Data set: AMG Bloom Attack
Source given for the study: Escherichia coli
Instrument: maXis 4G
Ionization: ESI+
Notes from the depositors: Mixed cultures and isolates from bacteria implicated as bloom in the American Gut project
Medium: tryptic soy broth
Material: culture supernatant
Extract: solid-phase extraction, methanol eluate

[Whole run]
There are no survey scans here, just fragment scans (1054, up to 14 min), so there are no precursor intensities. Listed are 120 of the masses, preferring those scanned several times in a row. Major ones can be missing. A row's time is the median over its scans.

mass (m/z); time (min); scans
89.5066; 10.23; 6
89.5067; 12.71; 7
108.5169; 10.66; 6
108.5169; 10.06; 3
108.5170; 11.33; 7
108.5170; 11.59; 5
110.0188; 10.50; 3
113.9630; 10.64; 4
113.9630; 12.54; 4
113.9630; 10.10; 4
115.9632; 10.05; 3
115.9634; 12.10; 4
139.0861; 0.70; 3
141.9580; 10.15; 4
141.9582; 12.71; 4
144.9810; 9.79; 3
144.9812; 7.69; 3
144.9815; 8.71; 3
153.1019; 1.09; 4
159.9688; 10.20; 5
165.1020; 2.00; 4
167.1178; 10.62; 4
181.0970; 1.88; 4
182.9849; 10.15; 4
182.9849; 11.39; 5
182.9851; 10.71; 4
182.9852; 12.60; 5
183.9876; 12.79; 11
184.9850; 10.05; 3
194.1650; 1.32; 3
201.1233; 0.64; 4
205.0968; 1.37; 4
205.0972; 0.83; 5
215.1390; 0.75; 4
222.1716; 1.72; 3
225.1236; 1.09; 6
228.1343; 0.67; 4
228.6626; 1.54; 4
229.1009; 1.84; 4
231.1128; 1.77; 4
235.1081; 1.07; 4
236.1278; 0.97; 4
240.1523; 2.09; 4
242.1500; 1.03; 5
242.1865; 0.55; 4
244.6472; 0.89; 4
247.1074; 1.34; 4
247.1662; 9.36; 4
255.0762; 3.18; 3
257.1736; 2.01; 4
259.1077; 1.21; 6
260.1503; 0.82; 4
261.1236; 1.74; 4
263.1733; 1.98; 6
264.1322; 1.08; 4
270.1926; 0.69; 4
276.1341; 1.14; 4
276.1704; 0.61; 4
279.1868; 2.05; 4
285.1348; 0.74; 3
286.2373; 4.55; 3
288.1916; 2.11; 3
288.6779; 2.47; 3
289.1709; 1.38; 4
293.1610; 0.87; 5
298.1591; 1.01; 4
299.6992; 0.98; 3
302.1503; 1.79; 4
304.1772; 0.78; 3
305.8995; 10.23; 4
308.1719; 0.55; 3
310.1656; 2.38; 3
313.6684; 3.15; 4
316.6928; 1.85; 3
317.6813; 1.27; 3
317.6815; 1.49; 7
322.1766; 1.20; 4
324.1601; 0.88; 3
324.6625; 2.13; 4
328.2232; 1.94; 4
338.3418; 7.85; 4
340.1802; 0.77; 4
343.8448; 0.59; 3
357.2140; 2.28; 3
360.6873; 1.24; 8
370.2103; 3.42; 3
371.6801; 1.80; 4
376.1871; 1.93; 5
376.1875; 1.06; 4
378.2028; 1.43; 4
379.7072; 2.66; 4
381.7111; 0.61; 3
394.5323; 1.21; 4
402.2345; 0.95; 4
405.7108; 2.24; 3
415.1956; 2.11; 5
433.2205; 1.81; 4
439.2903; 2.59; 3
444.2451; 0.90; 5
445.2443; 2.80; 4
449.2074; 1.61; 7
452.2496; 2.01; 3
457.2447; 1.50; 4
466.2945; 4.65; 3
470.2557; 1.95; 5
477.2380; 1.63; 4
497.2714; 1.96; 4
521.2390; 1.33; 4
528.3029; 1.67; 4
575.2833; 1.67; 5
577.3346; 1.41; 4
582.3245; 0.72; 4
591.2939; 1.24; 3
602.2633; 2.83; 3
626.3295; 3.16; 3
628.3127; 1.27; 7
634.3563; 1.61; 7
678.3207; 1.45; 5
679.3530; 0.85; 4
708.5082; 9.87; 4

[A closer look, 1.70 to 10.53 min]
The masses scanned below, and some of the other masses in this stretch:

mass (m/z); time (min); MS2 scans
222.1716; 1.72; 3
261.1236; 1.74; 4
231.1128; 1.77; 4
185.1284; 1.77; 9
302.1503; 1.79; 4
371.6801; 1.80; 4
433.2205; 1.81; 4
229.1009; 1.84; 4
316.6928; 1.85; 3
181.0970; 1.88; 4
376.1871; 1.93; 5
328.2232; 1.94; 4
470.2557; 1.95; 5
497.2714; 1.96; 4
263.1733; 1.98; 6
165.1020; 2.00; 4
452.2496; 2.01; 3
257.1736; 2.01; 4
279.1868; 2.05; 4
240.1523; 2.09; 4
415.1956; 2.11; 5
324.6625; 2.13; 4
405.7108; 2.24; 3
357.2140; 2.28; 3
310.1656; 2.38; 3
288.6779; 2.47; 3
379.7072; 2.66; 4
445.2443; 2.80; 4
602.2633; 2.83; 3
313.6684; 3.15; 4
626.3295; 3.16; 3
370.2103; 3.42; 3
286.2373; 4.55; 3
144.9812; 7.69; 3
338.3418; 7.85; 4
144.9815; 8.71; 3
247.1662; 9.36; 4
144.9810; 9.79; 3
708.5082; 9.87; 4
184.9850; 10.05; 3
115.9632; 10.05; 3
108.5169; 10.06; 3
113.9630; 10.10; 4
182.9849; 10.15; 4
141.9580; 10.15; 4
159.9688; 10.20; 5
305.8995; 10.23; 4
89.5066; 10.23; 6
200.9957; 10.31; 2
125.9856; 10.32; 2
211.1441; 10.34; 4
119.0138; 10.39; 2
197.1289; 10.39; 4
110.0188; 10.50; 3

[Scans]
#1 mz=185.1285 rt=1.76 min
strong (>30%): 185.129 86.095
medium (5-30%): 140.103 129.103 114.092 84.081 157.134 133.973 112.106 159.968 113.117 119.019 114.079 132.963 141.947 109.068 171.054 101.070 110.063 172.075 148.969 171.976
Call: Ion C9H17N2O2+, likely [M+H]+ of C9H16N2O2; structure open. Class: Carboxylic acids and derivatives.
Fragment ions: 84.081 C5H10N+; 86.095 C5H12N+ (C4H5NO2 lost); 101.070 C4H9N2O+ (C5H8O lost); 114.092 C6H12NO+ (C3H5NO lost); 129.103 C6H13N2O+ (C3H4O lost); 157.134 C8H17N2O+ (CO lost); 185.129 precursor

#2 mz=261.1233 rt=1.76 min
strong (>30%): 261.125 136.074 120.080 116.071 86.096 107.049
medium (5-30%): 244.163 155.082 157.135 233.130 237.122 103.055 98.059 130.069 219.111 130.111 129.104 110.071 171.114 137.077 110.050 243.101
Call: Best ion formula, uncertain: C14H17N2O3+.
Structure candidates for C14H16N2O3 [M+H]+, most likely first: cyclo(tyrosyl-prolyl), O=C1NC(Cc2ccc(O)cc2)C(=O)N2CCCC12, p=34%; not listed, p=66%
Fragment ions: 86.096 C5H12N+; 98.059 C5H8NO+; 103.055 C8H7+; 107.049 C7H7O+; 116.071 C5H10NO2+; 120.080 C8H10N+; 136.074 C8H10NO+; 155.082 C7H11N2O2+; 219.111 C12H15N2O2+ (C2H2O lost); 233.130 C13H17N2O2+ (CO lost); 261.125 precursor

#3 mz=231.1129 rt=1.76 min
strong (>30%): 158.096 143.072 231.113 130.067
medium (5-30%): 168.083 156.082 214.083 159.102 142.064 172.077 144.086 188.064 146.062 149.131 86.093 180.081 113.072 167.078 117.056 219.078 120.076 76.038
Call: Ion C13H15N2O2+, likely [M+H]+ of C13H14N2O2; structure open.
Structure candidates for C13H14N2O2 [M+H]+, most likely first: Tetrahydroharman-3-carboxylic acid, CC1NC(C(=O)O)Cc2c1[nH]c1ccccc21, p=14%; not listed, p=86%
Fragment ions: 76.038 C2H6NO2+; 113.072 C5H9N2O+; 142.064 C10H8N+ (C3H7NO2 lost); 158.096 C11H12N+ (C2H3NO2 lost); 172.077 C11H10NO+ (C2H5NO lost); 231.113 precursor

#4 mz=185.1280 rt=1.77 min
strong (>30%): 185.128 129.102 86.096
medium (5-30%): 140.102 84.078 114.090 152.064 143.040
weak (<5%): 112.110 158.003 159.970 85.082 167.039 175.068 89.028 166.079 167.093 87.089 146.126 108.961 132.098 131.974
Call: Ion C9H17N2O2+, likely [M+H]+ of C9H16N2O2; structure open.
Fragment ions: 86.096 C5H12N+ (C4H5NO2 lost); 112.110 C7H14N+ (C2H3NO2 lost); 114.090 C6H12NO+ (C3H5NO lost); 129.102 C6H13N2O+ (C3H4O lost); 185.128 precursor

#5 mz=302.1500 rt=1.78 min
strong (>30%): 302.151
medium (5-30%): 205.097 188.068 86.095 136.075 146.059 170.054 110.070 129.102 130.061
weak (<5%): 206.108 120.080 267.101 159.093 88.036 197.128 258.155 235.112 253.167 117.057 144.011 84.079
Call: Best ion formula, uncertain: C16H20N3O3+.
Structure candidates for C16H19N3O3 [M+H]+, most likely first: prolyltryptophan, O=C(O)C(Cc1c[nH]c2ccccc12)NC(=O)C1CCCN1, p=19%; not listed, p=81%
Fragment ions: 86.095 C5H12N+; 110.070 C5H8N3+; 120.080 C8H10N+; 129.102 C6H13N2O+; 130.061 C4H8N3O2+; 136.075 C8H10NO+; 146.059 C9H8NO+; 170.054 C6H8N3O3+; 197.128 C10H17N2O2+; 205.097 C11H13N2O2+ (C5H7NO lost); 302.151 precursor

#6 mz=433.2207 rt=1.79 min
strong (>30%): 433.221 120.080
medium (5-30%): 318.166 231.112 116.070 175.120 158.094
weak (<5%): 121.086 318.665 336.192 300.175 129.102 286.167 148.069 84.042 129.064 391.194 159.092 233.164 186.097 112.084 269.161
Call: Best ion formula, uncertain: C20H29N6O5+. This scan alone may not settle the call.
Structure candidates for C20H28N6O5 [M+H]+, most likely first: PyroGlu-Phe-Arg, NC(N)=NCCCC(NC(=O)C(Cc1ccccc1)NC(=O)C1CCC(=O)N1)C(=O)O, p=24%; not listed, p=76%
Fragment ions: 116.070 C5H10NO2+; 120.080 C8H10N+; 129.102 C6H13N2O+; 159.092 C10H11N2+; 186.097 C6H12N5O2+; 231.112 C13H15N2O2+; 233.164 C14H21N2O+; 269.161 C12H21N4O3+; 286.167 C15H20N5O+; 336.192 C17H26N3O4+ (C3H3N3O lost); 391.194 C19H27N4O5+ (CH2N2 lost); 433.221 precursor

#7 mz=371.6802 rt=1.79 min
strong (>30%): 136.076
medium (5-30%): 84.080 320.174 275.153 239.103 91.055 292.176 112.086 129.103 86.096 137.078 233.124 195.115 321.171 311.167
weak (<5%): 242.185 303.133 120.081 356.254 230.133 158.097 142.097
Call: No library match. Formula: undetermined. Low-mass fragments fit 86.096 C5H12N+, 84.080 C5H10N+. Often a marker: 84.080 (lysine or pipecolate immonium); isomers are possible.

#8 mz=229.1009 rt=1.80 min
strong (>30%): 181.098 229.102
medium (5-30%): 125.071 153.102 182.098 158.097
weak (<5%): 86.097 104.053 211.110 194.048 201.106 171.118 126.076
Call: Tentatively cyclo(methionylpropyl), CSCCC1NC(=O)C2CCCN2C1=O or a related isomer (C10H16N2O2S, [M+H]+).
Fragment ions: 125.071 C6H9N2O+; 153.102 C8H13N2O+ (C2H4OS lost); 181.098 C9H13N2O2+ (CH4S lost); 229.102 precursor

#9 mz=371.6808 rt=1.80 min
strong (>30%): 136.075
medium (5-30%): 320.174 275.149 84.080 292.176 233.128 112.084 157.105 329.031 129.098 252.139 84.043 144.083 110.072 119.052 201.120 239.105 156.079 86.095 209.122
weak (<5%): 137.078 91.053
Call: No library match. Formula: undetermined. Low-mass fragments fit 86.095 C5H12N+, 84.080 C5H10N+.

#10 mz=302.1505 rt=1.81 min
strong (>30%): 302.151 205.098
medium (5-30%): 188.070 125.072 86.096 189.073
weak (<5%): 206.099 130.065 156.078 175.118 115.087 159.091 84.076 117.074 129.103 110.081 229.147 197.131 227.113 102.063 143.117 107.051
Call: Ion C16H20N3O3+, likely [M+H]+ of C16H19N3O3; structure open. Class: Carboxylic acids and derivatives.
Structure candidates for C16H19N3O3 [M+H]+, most likely first: prolyltryptophan, O=C(O)C(Cc1c[nH]c2ccccc12)NC(=O)C1CCCN1, p=44%; not listed, p=56%
Fragment ions: 86.096 C5H12N+; 115.087 C5H11N2O+; 129.103 C6H13N2O+; 130.065 C9H8N+; 143.117 C7H15N2O+; 159.091 C10H11N2+; 188.070 C11H10NO2+; 197.131 C15H17+; 205.098 C11H13N2O2+ (C5H7NO lost); 302.151 precursor

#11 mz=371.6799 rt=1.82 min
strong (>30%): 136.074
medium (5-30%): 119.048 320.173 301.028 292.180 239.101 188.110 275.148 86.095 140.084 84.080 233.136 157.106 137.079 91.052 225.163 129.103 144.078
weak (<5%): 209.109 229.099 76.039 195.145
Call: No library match. Formula: undetermined. Low-mass fragments fit 86.095 C5H12N+, 84.080 C5H10N+.

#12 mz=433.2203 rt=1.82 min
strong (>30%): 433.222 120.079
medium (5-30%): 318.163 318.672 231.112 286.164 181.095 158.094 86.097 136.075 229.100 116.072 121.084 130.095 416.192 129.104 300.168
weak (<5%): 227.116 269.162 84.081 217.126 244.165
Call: Best ion formula, uncertain: C20H29N6O5+. This scan alone may not settle the call.
Structure candidates for C20H28N6O5 [M+H]+, most likely first: PyroGlu-Phe-Arg, NC(N)=NCCCC(NC(=O)C(Cc1ccccc1)NC(=O)C1CCC(=O)N1)C(=O)O, p=24%; not listed, p=76%
Fragment ions: 84.081 C5H10N+; 86.097 C5H12N+; 116.072 C5H10NO2+; 136.075 C8H10NO+; 231.112 C13H15N2O2+; 244.165 C11H22N3O3+; 416.192 C20H26N5O5+ (NH3 lost); 433.222 precursor

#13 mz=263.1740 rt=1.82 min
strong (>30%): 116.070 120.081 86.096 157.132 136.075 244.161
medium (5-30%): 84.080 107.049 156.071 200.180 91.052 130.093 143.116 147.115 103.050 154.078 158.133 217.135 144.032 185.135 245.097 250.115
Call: Best ion formula, uncertain: C15H23N2O2+. This scan alone may not settle the call.
Fragment ions: 84.080 C5H10N+; 86.096 C5H12N+; 103.050 C3H7N2O2+; 107.049 C7H7O+; 116.070 C5H10NO2+; 120.081 C8H10N+; 136.075 C8H10NO+; 147.115 C11H15+; 157.132 C8H17N2O+; 217.135 C13H17N2O+ (C2H6O lost)

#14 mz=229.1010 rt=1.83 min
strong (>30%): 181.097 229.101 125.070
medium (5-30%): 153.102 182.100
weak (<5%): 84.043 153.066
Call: Tentatively cyclo(methionylpropyl), CSCCC1NC(=O)C2CCCN2C1=O or a related isomer (C10H16N2O2S, [M+H]+).
Fragment ions: 125.070 C6H9N2O+; 153.102 C8H13N2O+ (C2H4OS lost); 181.097 C9H13N2O2+ (CH4S lost); 229.101 precursor

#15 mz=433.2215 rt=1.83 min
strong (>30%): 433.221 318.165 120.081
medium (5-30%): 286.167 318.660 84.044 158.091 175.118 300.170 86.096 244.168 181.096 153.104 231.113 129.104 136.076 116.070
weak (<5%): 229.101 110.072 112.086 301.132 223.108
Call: Best ion formula, uncertain: C20H29N6O5+. This scan alone may not settle the call.
Structure candidates for C20H28N6O5 [M+H]+, most likely first: PyroGlu-Phe-Arg, NC(N)=NCCCC(NC(=O)C(Cc1ccccc1)NC(=O)C1CCC(=O)N1)C(=O)O, p=24%; not listed, p=76%
Fragment ions: 84.044 C4H6NO+; 86.096 C5H12N+; 110.072 C5H8N3+; 112.086 C5H10N3+; 116.070 C5H10NO2+; 120.081 C8H10N+; 136.076 C8H10NO+; 158.091 C6H12N3O2+; 175.118 C6H15N4O2+; 181.096 C9H13N2O2+; 223.108 C11H15N2O3+; 231.113 C13H15N2O2+; 244.168 C16H22NO+; 300.170 C17H22N3O2+; 433.221 precursor

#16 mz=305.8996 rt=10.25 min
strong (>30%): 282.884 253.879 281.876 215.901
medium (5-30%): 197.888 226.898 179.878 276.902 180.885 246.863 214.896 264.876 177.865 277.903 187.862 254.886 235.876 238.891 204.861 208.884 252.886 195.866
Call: Likely inorganic or metal-containing ion.

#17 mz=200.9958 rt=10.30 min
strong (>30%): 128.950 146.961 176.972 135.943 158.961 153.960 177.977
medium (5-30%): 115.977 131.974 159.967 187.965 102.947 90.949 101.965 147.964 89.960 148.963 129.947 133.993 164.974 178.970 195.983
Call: Likely inorganic or metal-containing ion.

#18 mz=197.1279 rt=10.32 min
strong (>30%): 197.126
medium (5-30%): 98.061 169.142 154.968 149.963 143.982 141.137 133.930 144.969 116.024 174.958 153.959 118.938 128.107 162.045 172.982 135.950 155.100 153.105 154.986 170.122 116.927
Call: Best ion formula, uncertain: C10H17N2O2+. This scan alone may not settle the call. Some main peaks are unassigned, so the spectrum may be mixed.

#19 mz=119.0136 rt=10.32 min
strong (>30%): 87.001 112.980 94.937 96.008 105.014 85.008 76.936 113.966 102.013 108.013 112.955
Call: Likely inorganic or metal-containing ion. This scan alone may not settle the call.

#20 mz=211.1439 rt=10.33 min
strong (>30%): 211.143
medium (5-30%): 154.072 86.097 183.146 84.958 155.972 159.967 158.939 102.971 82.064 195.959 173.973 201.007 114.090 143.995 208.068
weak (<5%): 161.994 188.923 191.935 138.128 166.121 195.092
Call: Tentatively Cyclo(proline-leucine), CC(C)CC1NC(=O)C2CCCN2C1=O or a related isomer (C11H18N2O2, [M+H]+).

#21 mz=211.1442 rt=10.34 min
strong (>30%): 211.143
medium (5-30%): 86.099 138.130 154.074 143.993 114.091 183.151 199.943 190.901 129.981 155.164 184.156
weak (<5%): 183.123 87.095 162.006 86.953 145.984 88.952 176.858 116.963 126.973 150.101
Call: Best ion formula, uncertain: C11H19N2O2+.

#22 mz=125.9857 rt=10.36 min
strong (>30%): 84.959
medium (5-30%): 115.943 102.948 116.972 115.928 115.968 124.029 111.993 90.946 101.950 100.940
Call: Likely inorganic or metal-containing ion.

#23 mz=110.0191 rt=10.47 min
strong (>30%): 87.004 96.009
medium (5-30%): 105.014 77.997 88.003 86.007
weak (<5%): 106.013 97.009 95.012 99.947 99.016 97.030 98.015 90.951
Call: Likely inorganic or metal-containing ion.

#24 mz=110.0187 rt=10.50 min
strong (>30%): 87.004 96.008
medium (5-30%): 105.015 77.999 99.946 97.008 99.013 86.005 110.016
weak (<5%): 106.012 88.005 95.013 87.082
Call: Likely inorganic or metal-containing ion.

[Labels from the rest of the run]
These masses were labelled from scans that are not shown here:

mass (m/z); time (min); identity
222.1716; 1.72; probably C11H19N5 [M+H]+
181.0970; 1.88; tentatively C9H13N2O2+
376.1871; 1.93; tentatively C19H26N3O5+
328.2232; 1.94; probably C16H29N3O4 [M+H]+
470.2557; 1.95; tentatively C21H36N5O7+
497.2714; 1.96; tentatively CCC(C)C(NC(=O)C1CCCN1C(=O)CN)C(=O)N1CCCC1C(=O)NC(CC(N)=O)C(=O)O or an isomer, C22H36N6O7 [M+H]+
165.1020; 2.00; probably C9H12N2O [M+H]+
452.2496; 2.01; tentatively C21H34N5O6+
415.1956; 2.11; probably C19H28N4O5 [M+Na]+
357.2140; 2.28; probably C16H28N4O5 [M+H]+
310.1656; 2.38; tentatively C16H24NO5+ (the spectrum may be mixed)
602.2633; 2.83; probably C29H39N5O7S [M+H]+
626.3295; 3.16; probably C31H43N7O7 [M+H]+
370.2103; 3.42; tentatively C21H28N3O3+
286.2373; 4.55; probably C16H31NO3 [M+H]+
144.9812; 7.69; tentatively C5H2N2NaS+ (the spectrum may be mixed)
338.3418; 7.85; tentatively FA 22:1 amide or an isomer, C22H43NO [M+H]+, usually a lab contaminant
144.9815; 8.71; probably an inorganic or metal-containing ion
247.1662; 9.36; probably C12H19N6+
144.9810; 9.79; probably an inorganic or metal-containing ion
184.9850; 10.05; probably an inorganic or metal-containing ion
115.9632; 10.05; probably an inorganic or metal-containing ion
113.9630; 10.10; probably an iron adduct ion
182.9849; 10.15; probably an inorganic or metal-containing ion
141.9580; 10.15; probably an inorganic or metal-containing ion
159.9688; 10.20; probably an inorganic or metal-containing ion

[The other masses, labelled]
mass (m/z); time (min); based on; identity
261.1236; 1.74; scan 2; tentatively C14H17N2O3+
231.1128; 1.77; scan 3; probably C13H14N2O2 [M+H]+
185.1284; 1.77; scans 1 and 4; probably C9H16N2O2 [M+H]+
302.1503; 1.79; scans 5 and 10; probably C16H19N3O3 [M+H]+
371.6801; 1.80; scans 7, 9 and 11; no label
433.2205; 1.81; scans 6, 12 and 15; tentatively C20H29N6O5+
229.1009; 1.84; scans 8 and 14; tentatively cyclo(methionylpropyl) or an isomer, C10H16N2O2S [M+H]+
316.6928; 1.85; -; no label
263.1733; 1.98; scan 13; tentatively C15H23N2O2+
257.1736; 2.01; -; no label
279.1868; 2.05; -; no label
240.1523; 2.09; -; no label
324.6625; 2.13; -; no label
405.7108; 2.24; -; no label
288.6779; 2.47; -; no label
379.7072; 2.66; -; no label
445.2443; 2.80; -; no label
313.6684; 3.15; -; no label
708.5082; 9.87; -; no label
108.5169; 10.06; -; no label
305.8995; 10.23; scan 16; probably an inorganic or metal-containing ion
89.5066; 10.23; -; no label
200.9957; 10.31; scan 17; probably an inorganic or metal-containing ion
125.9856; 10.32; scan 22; probably an inorganic or metal-containing ion
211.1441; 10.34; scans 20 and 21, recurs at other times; tentatively Cyclo(proline-leucine) or an isomer, C11H18N2O2 [M+H]+ (perhaps background, or a peak's tail)
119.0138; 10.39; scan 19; probably an inorganic or metal-containing ion
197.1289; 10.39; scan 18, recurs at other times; tentatively C10H17N2O2+ (the spectrum may be mixed) (perhaps background, or a peak's tail)
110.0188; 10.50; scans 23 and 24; probably an inorganic or metal-containing ion